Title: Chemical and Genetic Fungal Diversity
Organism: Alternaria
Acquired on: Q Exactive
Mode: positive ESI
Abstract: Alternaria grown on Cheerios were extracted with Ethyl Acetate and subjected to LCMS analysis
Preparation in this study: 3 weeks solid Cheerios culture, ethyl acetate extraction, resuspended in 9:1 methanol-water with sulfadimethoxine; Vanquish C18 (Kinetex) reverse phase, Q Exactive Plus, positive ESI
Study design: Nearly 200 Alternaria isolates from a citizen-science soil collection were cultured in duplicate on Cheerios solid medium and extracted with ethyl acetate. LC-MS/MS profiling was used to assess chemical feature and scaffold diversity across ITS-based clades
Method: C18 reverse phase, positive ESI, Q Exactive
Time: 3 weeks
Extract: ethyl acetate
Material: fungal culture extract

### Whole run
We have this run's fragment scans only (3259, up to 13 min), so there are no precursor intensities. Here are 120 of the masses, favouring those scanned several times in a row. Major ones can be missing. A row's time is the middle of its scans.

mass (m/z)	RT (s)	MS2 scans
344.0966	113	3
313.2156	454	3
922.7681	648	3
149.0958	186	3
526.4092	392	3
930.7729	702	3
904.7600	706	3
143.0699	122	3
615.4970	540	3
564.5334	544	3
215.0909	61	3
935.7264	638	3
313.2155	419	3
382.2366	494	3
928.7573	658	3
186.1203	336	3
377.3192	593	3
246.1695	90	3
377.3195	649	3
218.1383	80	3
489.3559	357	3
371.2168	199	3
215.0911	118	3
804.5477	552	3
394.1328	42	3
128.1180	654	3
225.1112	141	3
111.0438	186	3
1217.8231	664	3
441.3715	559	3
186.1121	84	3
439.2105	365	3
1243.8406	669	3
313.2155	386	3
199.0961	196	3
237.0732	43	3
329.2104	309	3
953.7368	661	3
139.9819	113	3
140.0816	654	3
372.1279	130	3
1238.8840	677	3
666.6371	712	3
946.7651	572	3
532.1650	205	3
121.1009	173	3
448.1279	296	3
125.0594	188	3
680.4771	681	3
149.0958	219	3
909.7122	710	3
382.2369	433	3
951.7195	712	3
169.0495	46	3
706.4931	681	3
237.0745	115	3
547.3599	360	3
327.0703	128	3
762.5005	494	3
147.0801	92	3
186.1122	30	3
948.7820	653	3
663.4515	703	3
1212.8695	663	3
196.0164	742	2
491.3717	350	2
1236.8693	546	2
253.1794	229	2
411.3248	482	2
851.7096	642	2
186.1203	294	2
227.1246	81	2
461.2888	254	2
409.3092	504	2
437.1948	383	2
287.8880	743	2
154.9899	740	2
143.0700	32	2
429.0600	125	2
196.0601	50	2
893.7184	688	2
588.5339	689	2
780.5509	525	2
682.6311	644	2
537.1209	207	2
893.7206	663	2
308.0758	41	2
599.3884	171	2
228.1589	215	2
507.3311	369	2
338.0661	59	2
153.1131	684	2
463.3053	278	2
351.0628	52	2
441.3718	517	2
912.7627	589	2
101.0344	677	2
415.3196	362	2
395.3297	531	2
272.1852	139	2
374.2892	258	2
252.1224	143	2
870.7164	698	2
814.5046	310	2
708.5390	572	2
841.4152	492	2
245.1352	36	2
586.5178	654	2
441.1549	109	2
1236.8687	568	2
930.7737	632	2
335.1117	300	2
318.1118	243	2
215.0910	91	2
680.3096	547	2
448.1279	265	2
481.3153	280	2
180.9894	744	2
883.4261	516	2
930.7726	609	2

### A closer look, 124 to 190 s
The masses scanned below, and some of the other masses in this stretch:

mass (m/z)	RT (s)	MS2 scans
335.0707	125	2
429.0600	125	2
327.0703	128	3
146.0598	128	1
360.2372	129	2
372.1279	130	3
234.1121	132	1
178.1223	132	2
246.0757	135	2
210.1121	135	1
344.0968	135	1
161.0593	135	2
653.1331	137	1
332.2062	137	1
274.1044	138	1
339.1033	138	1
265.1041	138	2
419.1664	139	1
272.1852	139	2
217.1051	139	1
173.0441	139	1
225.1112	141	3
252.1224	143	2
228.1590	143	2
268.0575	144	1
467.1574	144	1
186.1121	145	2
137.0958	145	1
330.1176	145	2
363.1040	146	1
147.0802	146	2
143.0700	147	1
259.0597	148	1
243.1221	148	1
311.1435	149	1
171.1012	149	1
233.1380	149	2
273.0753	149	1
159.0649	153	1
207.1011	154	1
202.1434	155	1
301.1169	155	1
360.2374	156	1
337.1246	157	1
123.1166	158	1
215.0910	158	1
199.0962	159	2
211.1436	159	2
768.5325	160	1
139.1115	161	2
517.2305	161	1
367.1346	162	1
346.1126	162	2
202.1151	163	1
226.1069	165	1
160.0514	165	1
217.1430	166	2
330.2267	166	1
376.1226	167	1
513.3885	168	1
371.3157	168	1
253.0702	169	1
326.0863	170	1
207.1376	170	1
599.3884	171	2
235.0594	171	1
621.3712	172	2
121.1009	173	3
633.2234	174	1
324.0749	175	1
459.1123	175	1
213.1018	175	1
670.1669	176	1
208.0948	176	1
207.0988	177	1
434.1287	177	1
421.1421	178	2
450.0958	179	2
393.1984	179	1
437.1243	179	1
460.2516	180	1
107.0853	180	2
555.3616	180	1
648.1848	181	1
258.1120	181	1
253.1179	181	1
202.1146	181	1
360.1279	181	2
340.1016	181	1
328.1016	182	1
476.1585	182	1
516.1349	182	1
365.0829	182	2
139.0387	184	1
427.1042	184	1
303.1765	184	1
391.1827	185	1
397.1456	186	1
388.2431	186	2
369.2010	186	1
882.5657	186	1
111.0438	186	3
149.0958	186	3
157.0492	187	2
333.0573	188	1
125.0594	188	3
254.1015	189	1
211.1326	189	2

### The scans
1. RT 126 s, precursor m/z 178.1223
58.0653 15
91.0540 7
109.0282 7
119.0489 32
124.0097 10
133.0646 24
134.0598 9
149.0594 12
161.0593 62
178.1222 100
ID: The ion is C11H16NO+.

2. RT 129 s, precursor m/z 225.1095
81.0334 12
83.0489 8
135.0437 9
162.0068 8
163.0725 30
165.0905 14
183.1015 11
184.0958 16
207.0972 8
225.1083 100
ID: Ion formula probably C10H18NaO4+. This ion alone may not settle the call. (p = 0.79).
Assigned peaks: m/z 225.1083 C10H18NaO4+ (precursor); m/z 183.1015 C10H15O3+; m/z 165.0905 C10H13O2+; m/z 163.0725 C8H12NaO2+ (loss of C2H6O2); m/z 83.0489 C5H7O+; m/z 81.0334 C5H5O+

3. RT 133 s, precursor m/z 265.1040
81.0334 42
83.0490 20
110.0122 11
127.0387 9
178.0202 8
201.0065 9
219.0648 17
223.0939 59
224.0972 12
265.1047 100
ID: Ion formula probably C12H18NaO5+. This ion alone may not settle the call. (p = 0.77).
Assigned peaks: m/z 265.1047 C12H18NaO5+ (precursor); m/z 223.0939 C10H16NaO4+ (loss of C2H2O); m/z 127.0387 C6H7O3+; m/z 83.0490 C5H7O+; m/z 81.0334 C5H5O+

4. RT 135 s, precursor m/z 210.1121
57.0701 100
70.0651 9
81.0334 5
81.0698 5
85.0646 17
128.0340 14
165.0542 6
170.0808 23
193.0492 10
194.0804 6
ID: Ion formula probably C11H16NO3+. (p = 0.63).
Assigned peaks: m/z 194.0804 C10H12NO3+ (loss of CH4); m/z 170.0808 C8H12NO3+ (loss of C3H4); m/z 165.0542 C9H9O3+ (loss of C2H7N); m/z 128.0340 C5H6NO3+ (loss of C6H10); m/z 85.0646 C5H9O+; m/z 81.0698 C6H9+; m/z 81.0334 C5H5O+; m/z 70.0651 C4H8N+; m/z 57.0701 C4H9+

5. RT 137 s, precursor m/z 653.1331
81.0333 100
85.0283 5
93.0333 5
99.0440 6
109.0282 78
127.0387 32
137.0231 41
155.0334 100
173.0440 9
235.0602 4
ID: Ion C28H29O18+; neutral C28H28O18, RDBE 15; structure open.
Assigned peaks: m/z 173.0440 C7H9O5+; m/z 155.0334 C7H7O4+; m/z 137.0231 C7H5O3+; m/z 127.0387 C6H7O3+; m/z 109.0282 C6H5O2+; m/z 99.0440 C5H7O2+; m/z 93.0333 C6H5O+; m/z 85.0283 C4H5O2+; m/z 81.0333 C5H5O+

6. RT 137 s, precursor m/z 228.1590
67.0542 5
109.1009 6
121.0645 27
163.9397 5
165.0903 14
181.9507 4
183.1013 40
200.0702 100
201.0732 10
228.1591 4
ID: Ion C12H22NO3+, likely [M+NH4]+ of C12H18O3; structure open.

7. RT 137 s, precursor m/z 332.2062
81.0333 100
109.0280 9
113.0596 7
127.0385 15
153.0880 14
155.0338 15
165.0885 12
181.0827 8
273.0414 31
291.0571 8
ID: Ion C16H30NO6+, likely [M+NH4]+ of C16H26O6; structure open. A better scan would help confirm this. (p = 0.71).
Assigned peaks: m/z 155.0338 C7H7O4+; m/z 127.0385 C6H7O3+; m/z 113.0596 C6H9O2+; m/z 109.0280 C6H5O2+; m/z 81.0333 C5H5O+

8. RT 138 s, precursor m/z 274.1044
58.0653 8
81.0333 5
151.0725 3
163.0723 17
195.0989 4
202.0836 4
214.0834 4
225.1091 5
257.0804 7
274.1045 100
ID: Ion C13H17NNaO4+, likely [M+Na]+ of C13H17NO4; structure open. (p = 0.79).
Assigned peaks: m/z 274.1045 C13H17NNaO4+ (precursor); m/z 214.0834 C11H13NNaO2+ (loss of C2H4O2); m/z 202.0836 C10H13NNaO2+ (loss of C3H4O2); m/z 163.0723 C8H12NaO2+; m/z 151.0725 C7H12NaO2+; m/z 81.0333 C5H5O+; m/z 58.0653 C3H8N+

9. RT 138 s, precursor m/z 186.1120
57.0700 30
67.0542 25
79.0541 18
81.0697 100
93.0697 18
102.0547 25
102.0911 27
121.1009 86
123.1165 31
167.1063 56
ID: Ion C9H16NO3+, likely [M+H]+ of C9H15NO3; structure open. A better scan would help confirm this. (p = 0.77).
Candidates for C9H15NO3 [M+H]+, with the chance of each: 0.06 CC(=O)CC(=O)NC(=O)CC(C)C (in silico); 0.05 2-methyl-N-(3-oxobutanoyl)butanamide, CCC(C)C(=O)NC(=O)CC(C)=O; 0.04 N-(3-oxobutanoyl)pentanamide, CCCCC(=O)NC(=O)CC(C)=O; 0.85 none of these
Assigned peaks: m/z 102.0911 C5H12NO+ (loss of C4H4O2); m/z 102.0547 C4H8NO2+ (loss of C5H8O); m/z 93.0697 C7H9+ (loss of C2H7NO3); m/z 81.0697 C6H9+; m/z 79.0541 C6H7+; m/z 67.0542 C5H7+; m/z 57.0700 C4H9+

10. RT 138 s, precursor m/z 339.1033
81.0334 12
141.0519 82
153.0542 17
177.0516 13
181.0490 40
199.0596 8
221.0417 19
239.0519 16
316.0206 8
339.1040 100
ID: Ion C14H20NaO8+, likely [M+Na]+ of C14H20O8; structure open. (p = 0.95).
Assigned peaks: m/z 339.1040 C14H20NaO8+ (precursor); m/z 239.0519 C9H12NaO6+; m/z 221.0417 C9H10NaO5+; m/z 199.0596 C9H11O5+; m/z 181.0490 C9H9O4+; m/z 177.0516 C8H10NaO3+; m/z 153.0542 C8H9O3+; m/z 141.0519 C5H10NaO3+; m/z 81.0334 C5H5O+

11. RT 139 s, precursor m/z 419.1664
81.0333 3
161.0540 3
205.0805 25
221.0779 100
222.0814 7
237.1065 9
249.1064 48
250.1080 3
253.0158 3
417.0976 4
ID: Ion formula probably C20H28NaO8+. (p = 0.84).
Assigned peaks: m/z 221.0779 C10H14NaO4+

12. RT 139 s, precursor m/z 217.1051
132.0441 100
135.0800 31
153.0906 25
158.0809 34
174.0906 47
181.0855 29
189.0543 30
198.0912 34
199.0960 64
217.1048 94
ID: Ion formula probably C13H14NO2+. What was isolated is the M+1 isotope of that ion. (p = 0.83)

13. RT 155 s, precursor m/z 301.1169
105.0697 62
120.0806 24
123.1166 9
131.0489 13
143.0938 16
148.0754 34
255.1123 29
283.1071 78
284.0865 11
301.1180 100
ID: The ion is C16H17N2O4+. (p = 1.00).
Assigned peaks: m/z 301.1180 C16H17N2O4+ (precursor); m/z 283.1071 C16H15N2O3+ (loss of H2O); m/z 255.1123 C15H15N2O2+ (loss of CH2O2); m/z 148.0754 C9H10NO+; m/z 131.0489 C9H7O+; m/z 120.0806 C8H10N+; m/z 105.0697 C8H9+

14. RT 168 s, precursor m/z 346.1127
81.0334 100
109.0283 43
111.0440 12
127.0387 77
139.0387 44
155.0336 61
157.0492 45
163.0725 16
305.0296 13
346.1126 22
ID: Ion C14H20NO9+, likely [M+NH4]+ of C14H16O9; structure open. (p = 0.97).
Assigned peaks: m/z 346.1126 C14H20NO9+ (precursor); m/z 157.0492 C7H9O4+; m/z 155.0336 C7H7O4+; m/z 139.0387 C7H7O3+; m/z 127.0387 C6H7O3+; m/z 111.0440 C6H7O2+; m/z 109.0283 C6H5O2+; m/z 81.0334 C5H5O+

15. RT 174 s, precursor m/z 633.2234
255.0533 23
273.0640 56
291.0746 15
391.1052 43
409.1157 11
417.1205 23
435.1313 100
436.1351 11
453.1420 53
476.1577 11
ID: Ion formula probably C26H41N4O10S2+. This ion alone may not settle the call. (p = 0.67).
Assigned peaks: m/z 476.1577 C20H30NO10S+; m/z 453.1420 C19H25N4O7S+; m/z 417.1205 C18H25O9S+

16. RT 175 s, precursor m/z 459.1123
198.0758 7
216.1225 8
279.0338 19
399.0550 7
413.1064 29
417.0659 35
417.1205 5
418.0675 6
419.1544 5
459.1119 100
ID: Neutral losses: C3H6 to 417.0659, CH2O2 to 413.1064.

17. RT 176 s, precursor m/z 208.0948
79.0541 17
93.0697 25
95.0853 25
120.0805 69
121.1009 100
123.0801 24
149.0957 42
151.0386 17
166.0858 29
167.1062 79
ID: Ion formula probably C11H14NO3+. (p = 0.85).
Assigned peaks: m/z 166.0858 C9H12NO2+ (loss of C2H2O); m/z 151.0386 C8H7O3+ (loss of C3H7N); m/z 149.0957 C10H13O+ (loss of CHNO2); m/z 123.0801 C8H11O+ (loss of C3H3NO2); m/z 120.0805 C8H10N+ (loss of C3H4O3); m/z 95.0853 C7H11+; m/z 93.0697 C7H9+; m/z 79.0541 C6H7+

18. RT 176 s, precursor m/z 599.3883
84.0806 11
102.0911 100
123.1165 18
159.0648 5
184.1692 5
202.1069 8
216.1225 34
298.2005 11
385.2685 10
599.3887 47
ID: Tentative formulas, best first: C31H55N2O9+ 0.60. Under C31H55N2O9+: fragments: 385.2685 C20H37N2O5+, 298.2005 C16H28NO4+, 216.1225 C10H18NO4+, 202.1069 C9H16NO4+, 184.1692 C11H22NO+, 159.0648 C7H11O4+, 123.1165 C9H15+, 102.0911 C5H12NO+, 84.0806 C5H10N+.

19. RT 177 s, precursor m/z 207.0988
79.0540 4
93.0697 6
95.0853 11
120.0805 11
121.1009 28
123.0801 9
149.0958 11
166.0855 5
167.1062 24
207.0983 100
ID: By mass alone: 123.0801 C8H11O+, 95.0853 C7H11+, 93.0697 C7H9+, 79.0540 C6H7+.

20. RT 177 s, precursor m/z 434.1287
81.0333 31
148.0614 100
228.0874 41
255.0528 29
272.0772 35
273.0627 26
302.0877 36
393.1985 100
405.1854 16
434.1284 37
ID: Neutral losses: C5H8O4 to 302.0877, C6H10O5 to 272.0772. By mass alone: 148.0614 C6H6N5+, 81.0333 C5H5O+.

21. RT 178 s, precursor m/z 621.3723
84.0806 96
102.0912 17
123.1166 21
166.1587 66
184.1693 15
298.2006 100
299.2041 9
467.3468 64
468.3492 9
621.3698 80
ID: By mass alone: 166.1587 C11H20N+, 123.1166 C9H15+, 102.0912 C5H12NO+, 84.0806 C5H10N+. Possible markers: 84.0806 (lysine or pipecolate immonium).

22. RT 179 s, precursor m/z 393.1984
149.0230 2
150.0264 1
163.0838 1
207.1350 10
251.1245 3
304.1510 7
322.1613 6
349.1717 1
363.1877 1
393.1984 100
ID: Ion formula probably C18H30N2NaO6+. (p = 0.82).
Assigned peaks: m/z 393.1984 C18H30N2NaO6+ (precursor); m/z 363.1877 C17H28N2NaO5+ (loss of CH2O); m/z 349.1717 C16H26N2NaO5+ (loss of C2H4O); m/z 322.1613 C15H25NNaO5+ (loss of C3H5NO); m/z 304.1510 C15H23NNaO4+ (loss of C3H7NO2); m/z 251.1245 C12H20NaO4+; m/z 207.1350 C11H20NaO2+; m/z 163.0838 C7H12N2NaO+; m/z 149.0230 C8H5O3+

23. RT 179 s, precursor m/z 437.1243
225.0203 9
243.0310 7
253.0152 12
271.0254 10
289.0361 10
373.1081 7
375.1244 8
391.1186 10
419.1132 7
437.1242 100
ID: Tentative formulas, best first: C25H17N4O4+ 0.15. Neutral losses: H2O to 419.1132, CH2O2 to 391.1186, CH2O2 + H2O to 373.1081.

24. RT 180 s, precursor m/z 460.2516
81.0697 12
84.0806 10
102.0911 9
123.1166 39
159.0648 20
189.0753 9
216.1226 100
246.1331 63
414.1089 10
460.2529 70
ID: Ion C22H38NO9+, likely [M+H]+ of C22H37NO9; structure open. (p = 0.83).
Candidates for C22H37NO9 [M+H]+, with the chance of each: 0.20 COC(=O)CCC(=O)OC1CC(C)(C)N(CCOC(=O)CCC(=O)OCCO)C(C)(C)C1 (in silico); 0.80 none of these
Assigned peaks: m/z 460.2529 C22H38NO9+ (precursor); m/z 246.1331 C11H20NO5+; m/z 216.1226 C10H18NO4+; m/z 189.0753 C8H13O5+; m/z 159.0648 C7H11O4+; m/z 123.1166 C9H15+; m/z 102.0911 C5H12NO+; m/z 84.0806 C5H10N+; m/z 81.0697 C6H9+

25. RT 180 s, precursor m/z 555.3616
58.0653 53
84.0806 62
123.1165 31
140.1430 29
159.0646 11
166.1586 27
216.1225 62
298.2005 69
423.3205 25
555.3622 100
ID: Ion C29H51N2O8+, likely [M+H]+ of C29H50N2O8; structure open. (p = 0.90).
Assigned peaks: m/z 555.3622 C29H51N2O8+ (precursor); m/z 423.3205 C24H43N2O4+; m/z 298.2005 C16H28NO4+; m/z 216.1225 C10H18NO4+; m/z 166.1586 C11H20N+; m/z 159.0646 C7H11O4+; m/z 140.1430 C9H18N+; m/z 123.1165 C9H15+; m/z 84.0806 C5H10N+; m/z 58.0653 C3H8N+

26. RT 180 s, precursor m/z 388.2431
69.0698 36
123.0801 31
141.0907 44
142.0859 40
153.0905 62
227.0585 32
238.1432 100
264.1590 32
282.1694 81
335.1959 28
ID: Ion formula probably C18H34N3O6+. A better scan would help confirm this. (p = 0.88).
Assigned peaks: m/z 335.1959 C18H27N2O4+ (loss of 2 H2O + NH3); m/z 282.1694 C15H24NO4+; m/z 264.1590 C15H22NO3+; m/z 238.1432 C13H20NO3+; m/z 153.0905 C9H13O2+; m/z 142.0859 C7H12NO2+; m/z 141.0907 C8H13O2+; m/z 123.0801 C8H11O+; m/z 69.0698 C5H9+

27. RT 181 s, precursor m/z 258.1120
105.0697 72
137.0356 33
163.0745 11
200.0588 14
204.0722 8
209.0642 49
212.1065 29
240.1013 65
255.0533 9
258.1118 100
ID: Ion C15H16NO3+, likely [M+H]+ of C15H15NO3; structure open. (p = 0.87).
Assigned peaks: m/z 258.1118 C15H16NO3+ (precursor); m/z 240.1013 C15H14NO2+ (loss of H2O); m/z 212.1065 C14H14NO+ (loss of CH2O2); m/z 163.0745 C10H11O2+ (loss of C5H5NO); m/z 105.0697 C8H9+

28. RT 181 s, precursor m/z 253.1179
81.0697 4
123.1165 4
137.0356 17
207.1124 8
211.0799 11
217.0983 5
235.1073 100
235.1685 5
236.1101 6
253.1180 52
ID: Ion C12H17N2O4+, likely [M+H]+ of C12H16N2O4; structure open. A better scan would help confirm this. (p = 0.77).
Assigned peaks: m/z 253.1180 C12H17N2O4+ (precursor); m/z 235.1073 C12H15N2O3+ (loss of H2O); m/z 207.1124 C11H15N2O2+ (loss of CH2O2)

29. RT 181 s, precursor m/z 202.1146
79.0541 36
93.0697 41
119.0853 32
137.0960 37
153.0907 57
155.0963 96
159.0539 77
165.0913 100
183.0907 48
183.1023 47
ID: Ion C10H17O4+, likely [M+H]+ of C10H16O4; structure open. What was isolated is the M+1 isotope of that ion. (p = 0.85)

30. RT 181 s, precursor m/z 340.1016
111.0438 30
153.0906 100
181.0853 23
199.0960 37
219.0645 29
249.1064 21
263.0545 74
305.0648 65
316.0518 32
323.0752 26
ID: Ion formula probably C15H18NO8+. (p = 0.86).
Assigned peaks: m/z 323.0752 C15H15O8+ (loss of NH3); m/z 305.0648 C15H13O7+ (loss of H2O + NH3); m/z 263.0545 C13H11O6+ (loss of C2H7NO2); m/z 219.0645 C12H11O4+; m/z 199.0960 C10H15O4+; m/z 181.0853 C10H13O3+; m/z 153.0906 C9H13O2+; m/z 111.0438 C6H7O2+

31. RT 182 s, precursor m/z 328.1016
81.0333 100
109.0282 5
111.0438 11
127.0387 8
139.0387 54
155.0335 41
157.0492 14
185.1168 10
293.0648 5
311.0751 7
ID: The ion is C14H18NO8+. (p = 0.99).
Assigned peaks: m/z 311.0751 C14H15O8+ (loss of NH3); m/z 293.0648 C14H13O7+ (loss of H2O + NH3); m/z 157.0492 C7H9O4+; m/z 155.0335 C7H7O4+; m/z 139.0387 C7H7O3+; m/z 127.0387 C6H7O3+; m/z 111.0438 C6H7O2+; m/z 109.0282 C6H5O2+; m/z 81.0333 C5H5O+

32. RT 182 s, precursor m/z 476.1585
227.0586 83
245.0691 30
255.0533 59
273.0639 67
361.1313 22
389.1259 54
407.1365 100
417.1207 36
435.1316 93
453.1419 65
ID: Unassigned.

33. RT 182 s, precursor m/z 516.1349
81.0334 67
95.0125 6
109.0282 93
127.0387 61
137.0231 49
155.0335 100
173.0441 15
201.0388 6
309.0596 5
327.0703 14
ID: Ion C21H26NO14+, likely [M+NH4]+ of C21H22O14; structure open. (p = 0.85).
Assigned peaks: m/z 327.0703 C14H15O9+; m/z 309.0596 C14H13O8+; m/z 201.0388 C8H9O6+; m/z 173.0441 C7H9O5+; m/z 155.0335 C7H7O4+; m/z 137.0231 C7H5O3+; m/z 127.0387 C6H7O3+; m/z 109.0282 C6H5O2+; m/z 95.0125 C5H3O2+; m/z 81.0334 C5H5O+

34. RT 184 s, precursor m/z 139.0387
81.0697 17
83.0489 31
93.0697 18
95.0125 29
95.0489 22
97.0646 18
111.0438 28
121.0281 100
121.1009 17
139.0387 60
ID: The ion is C7H7O3+. (p = 1.00).
Assigned peaks: m/z 139.0387 C7H7O3+ (precursor); m/z 121.0281 C7H5O2+ (loss of H2O); m/z 111.0438 C6H7O2+ (loss of CO); m/z 95.0489 C6H7O+ (loss of CO2); m/z 95.0125 C5H3O2+ (loss of C2H4O); m/z 83.0489 C5H7O+ (loss of C2O2)

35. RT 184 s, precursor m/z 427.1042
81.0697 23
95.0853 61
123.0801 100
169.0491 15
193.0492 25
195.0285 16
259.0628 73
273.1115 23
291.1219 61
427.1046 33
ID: Ion C19H23O9S+, likely [M+H]+ of C19H22O9S; structure open. (p = 0.99). Class: Macrolides and analogues.
Candidates for C19H22O9S [M+H]+, with the chance of each: 0.07 CC1CCCC(S(=O)CC(=O)C(=O)O)CC(=O)c2c(O)cc(O)cc2CC(=O)O1 (in silico); 0.05 Cyclosulfoxicurvularin, CC1CCCC2C(C(=O)c3c(O)cc(O)cc3CC(=O)O1)C(O)(C(=O)O)C[S+]2[O-]; 0.88 none of these
Assigned peaks: m/z 427.1046 C19H23O9S+ (precursor); m/z 291.1219 C16H19O5+; m/z 273.1115 C16H17O4+; m/z 259.0628 C11H15O5S+; m/z 195.0285 C9H7O5+; m/z 193.0492 C10H9O4+; m/z 169.0491 C8H9O4+; m/z 123.0801 C8H11O+; m/z 95.0853 C7H11+; m/z 81.0697 C6H9+

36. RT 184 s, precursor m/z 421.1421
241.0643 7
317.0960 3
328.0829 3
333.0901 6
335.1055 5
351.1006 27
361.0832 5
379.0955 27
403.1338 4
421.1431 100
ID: Tentative formulas, best first: C28H21O4+ 0.86. Under C28H21O4+: assigned product ions: 379.0955 C25H15O4+, 351.1006 C24H15O3+, 335.1055 C24H15O2+, 333.0901 C24H13O2+, 317.0960 C24H13O+. Neutral losses: C3H6 to 379.0955.

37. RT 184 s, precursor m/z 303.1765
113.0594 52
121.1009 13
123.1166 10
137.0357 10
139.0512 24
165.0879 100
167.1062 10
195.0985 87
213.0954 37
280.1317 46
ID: Ion formula probably C11H23N6O4+. A better scan would help confirm this.

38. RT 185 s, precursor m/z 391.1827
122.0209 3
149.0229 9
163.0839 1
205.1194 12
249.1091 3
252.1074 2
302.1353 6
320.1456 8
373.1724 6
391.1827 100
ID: Ion C18H28N2NaO6+, likely [M+Na]+ of C18H28N2O6; structure open. (p = 0.93).
Assigned peaks: m/z 391.1827 C18H28N2NaO6+ (precursor); m/z 373.1724 C18H26N2NaO5+ (loss of H2O); m/z 320.1456 C15H23NNaO5+ (loss of C3H5NO); m/z 302.1353 C15H21NNaO4+ (loss of C3H7NO2); m/z 249.1091 C12H18NaO4+; m/z 205.1194 C11H18NaO2+; m/z 163.0839 C7H12N2NaO+; m/z 149.0229 C8H5O3+; m/z 122.0209 C4H5NNaO2+

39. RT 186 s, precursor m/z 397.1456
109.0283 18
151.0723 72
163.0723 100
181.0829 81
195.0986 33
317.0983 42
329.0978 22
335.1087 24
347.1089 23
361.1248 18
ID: Ion formula probably C17H26NaO9+. (p = 0.57).
Candidates for C17H26O9 [M+Na]+, with the chance of each: 0.10 8-Epideoxyloganin, COC(=O)C1=COC(OC2OC(CO)C(O)C(O)C2O)C2C(C)CCC12; 0.90 none of these
Assigned peaks: m/z 335.1087 C15H20NaO7+ (loss of C2H6O2); m/z 195.0986 C9H16NaO3+; m/z 181.0829 C8H14NaO3+; m/z 163.0723 C8H12NaO2+; m/z 151.0723 C7H12NaO2+; m/z 109.0283 C6H5O2+

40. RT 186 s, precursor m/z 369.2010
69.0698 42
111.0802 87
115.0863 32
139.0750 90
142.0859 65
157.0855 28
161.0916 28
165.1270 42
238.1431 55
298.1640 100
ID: Elutes with scan 38, and together they fit one molecule, C18H28N2O6, as [M+Na]+ there and [M+H]+ here. So this ion is probably C18H29N2O6+.
Assigned peaks: m/z 298.1640 C15H24NO5+ (loss of C3H5NO); m/z 238.1431 C13H20NO3+; m/z 165.1270 C11H17O+; m/z 161.0916 C6H13N2O3+; m/z 157.0855 C8H13O3+; m/z 142.0859 C7H12NO2+; m/z 139.0750 C8H11O2+; m/z 115.0863 C5H11N2O+; m/z 111.0802 C7H11O+; m/z 69.0698 C5H9+

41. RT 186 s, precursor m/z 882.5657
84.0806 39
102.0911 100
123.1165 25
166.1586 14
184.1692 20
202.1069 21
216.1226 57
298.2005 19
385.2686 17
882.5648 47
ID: By mass alone: 166.1586 C11H20N+, 123.1165 C9H15+, 102.0911 C5H12NO+, 84.0806 C5H10N+. Possible markers: 84.0806 (lysine or pipecolate immonium).

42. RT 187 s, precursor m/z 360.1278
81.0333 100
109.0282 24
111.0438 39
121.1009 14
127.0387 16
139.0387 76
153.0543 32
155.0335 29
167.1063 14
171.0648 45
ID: Ion C15H22NO9+, likely [M+NH4]+ of C15H18O9; structure open. (p = 0.95).
Assigned peaks: m/z 171.0648 C8H11O4+; m/z 167.1063 C10H15O2+; m/z 155.0335 C7H7O4+; m/z 153.0543 C8H9O3+; m/z 139.0387 C7H7O3+; m/z 127.0387 C6H7O3+; m/z 111.0438 C6H7O2+; m/z 109.0282 C6H5O2+; m/z 81.0333 C5H5O+

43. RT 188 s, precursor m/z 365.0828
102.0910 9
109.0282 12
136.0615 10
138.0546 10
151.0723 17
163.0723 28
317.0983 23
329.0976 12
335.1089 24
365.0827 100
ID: Elutes with scan 42, and together they fit one molecule, C15H18O9, as [M+NH4]+ there and [M+Na]+ here. Without that clue: By mass alone: 138.0546 C7H8NO2+, 136.0615 C5H6N5+, 109.0282 C6H5O2+, 102.0910 C5H12NO+. Possible markers: 136.0615 (protonated adenine).

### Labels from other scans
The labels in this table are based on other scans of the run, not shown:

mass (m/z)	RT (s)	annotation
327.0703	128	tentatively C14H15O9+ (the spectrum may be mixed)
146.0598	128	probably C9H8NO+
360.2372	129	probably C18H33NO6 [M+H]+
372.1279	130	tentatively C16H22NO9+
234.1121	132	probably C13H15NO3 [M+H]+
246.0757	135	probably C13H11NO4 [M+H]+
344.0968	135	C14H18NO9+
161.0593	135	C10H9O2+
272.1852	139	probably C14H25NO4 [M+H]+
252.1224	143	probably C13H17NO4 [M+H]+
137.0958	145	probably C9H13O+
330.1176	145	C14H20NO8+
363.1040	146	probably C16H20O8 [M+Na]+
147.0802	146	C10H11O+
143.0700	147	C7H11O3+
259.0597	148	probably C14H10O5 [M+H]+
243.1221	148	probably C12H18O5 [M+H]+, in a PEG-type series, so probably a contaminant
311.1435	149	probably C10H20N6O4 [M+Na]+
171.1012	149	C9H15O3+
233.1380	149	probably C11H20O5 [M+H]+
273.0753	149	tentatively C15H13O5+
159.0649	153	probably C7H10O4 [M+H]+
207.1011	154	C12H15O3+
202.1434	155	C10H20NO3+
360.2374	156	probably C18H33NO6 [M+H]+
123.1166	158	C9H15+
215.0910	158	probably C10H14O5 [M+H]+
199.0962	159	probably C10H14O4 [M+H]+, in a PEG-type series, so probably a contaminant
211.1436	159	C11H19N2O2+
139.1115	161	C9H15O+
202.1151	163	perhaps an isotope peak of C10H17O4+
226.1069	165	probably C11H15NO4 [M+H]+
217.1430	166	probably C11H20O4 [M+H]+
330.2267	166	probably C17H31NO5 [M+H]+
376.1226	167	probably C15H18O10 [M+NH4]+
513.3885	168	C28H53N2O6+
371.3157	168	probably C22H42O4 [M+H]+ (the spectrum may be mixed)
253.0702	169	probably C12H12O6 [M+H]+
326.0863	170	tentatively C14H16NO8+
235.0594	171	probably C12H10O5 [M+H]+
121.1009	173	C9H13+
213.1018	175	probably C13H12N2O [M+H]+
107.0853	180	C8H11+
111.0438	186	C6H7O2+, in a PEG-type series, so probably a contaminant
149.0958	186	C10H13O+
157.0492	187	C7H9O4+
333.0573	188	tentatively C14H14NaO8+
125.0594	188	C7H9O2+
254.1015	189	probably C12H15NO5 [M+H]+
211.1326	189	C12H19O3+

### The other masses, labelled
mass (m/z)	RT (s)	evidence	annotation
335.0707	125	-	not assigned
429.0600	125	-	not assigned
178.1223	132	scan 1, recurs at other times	probably C11H16NO+ (perhaps background, or a peak's tail)
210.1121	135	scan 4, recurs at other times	tentatively C11H16NO3+ (perhaps background, or a peak's tail)
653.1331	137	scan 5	C28H29O18+
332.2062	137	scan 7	probably C16H26O6 [M+NH4]+
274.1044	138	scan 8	probably C13H17NO4 [M+Na]+
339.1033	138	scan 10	probably C14H20O8 [M+Na]+
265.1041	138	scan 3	tentatively C12H18NaO5+
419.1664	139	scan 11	tentatively C20H28NaO8+
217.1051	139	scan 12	perhaps an isotope peak of C13H14NO2+
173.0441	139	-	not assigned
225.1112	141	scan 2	tentatively C10H18NaO4+
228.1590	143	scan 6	probably C12H18O3 [M+NH4]+
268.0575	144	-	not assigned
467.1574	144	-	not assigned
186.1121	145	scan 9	probably C9H15NO3 [M+H]+
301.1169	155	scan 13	C16H17N2O4+
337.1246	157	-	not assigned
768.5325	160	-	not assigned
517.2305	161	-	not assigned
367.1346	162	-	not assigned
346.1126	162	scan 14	probably C14H16O9 [M+NH4]+
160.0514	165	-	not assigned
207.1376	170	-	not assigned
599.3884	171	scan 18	not assigned
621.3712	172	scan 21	not assigned
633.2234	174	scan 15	tentatively C26H41N4O10S2+
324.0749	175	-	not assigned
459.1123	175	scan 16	not assigned
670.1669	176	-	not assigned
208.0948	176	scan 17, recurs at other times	tentatively C11H14NO3+ (perhaps background, or a peak's tail)
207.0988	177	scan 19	not assigned
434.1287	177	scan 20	not assigned
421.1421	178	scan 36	not assigned
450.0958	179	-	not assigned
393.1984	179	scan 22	tentatively C18H30N2NaO6+
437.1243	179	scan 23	not assigned
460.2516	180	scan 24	probably C22H37NO9 [M+H]+
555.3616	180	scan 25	probably C29H50N2O8 [M+H]+
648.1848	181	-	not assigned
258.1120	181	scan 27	probably C15H15NO3 [M+H]+
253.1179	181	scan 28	probably C12H16N2O4 [M+H]+
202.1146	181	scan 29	perhaps an isotope peak of C10H17O4+
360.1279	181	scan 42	probably C15H18O9 [M+NH4]+
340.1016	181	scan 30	tentatively C15H18NO8+
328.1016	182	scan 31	C14H18NO8+
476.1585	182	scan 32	not assigned
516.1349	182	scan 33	probably C21H22O14 [M+NH4]+
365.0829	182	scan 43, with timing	probably [M+Na]+ of the molecule that gives 360.1279 (C15H18O9)
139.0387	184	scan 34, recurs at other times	C7H7O3+ (perhaps background, or a peak's tail)
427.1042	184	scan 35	probably C19H22O9S [M+H]+
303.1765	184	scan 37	tentatively C11H23N6O4+
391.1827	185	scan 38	probably C18H28N2O6 [M+Na]+
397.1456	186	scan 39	tentatively C17H26NaO9+
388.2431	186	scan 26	tentatively C18H34N3O6+
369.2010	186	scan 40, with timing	probably [M+H]+ of the molecule that gives 391.1827 (C18H28N2O6)
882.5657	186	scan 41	not assigned

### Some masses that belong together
- At 181 s, 2 masses probably come from one molecule, C15H18O9: 360.1279 [M+NH4]+ and 365.0829 [M+Na]+.
- At 185 s, 2 masses probably come from one molecule, C18H28N2O6: 391.1827 [M+Na]+ and 369.2010 [M+H]+.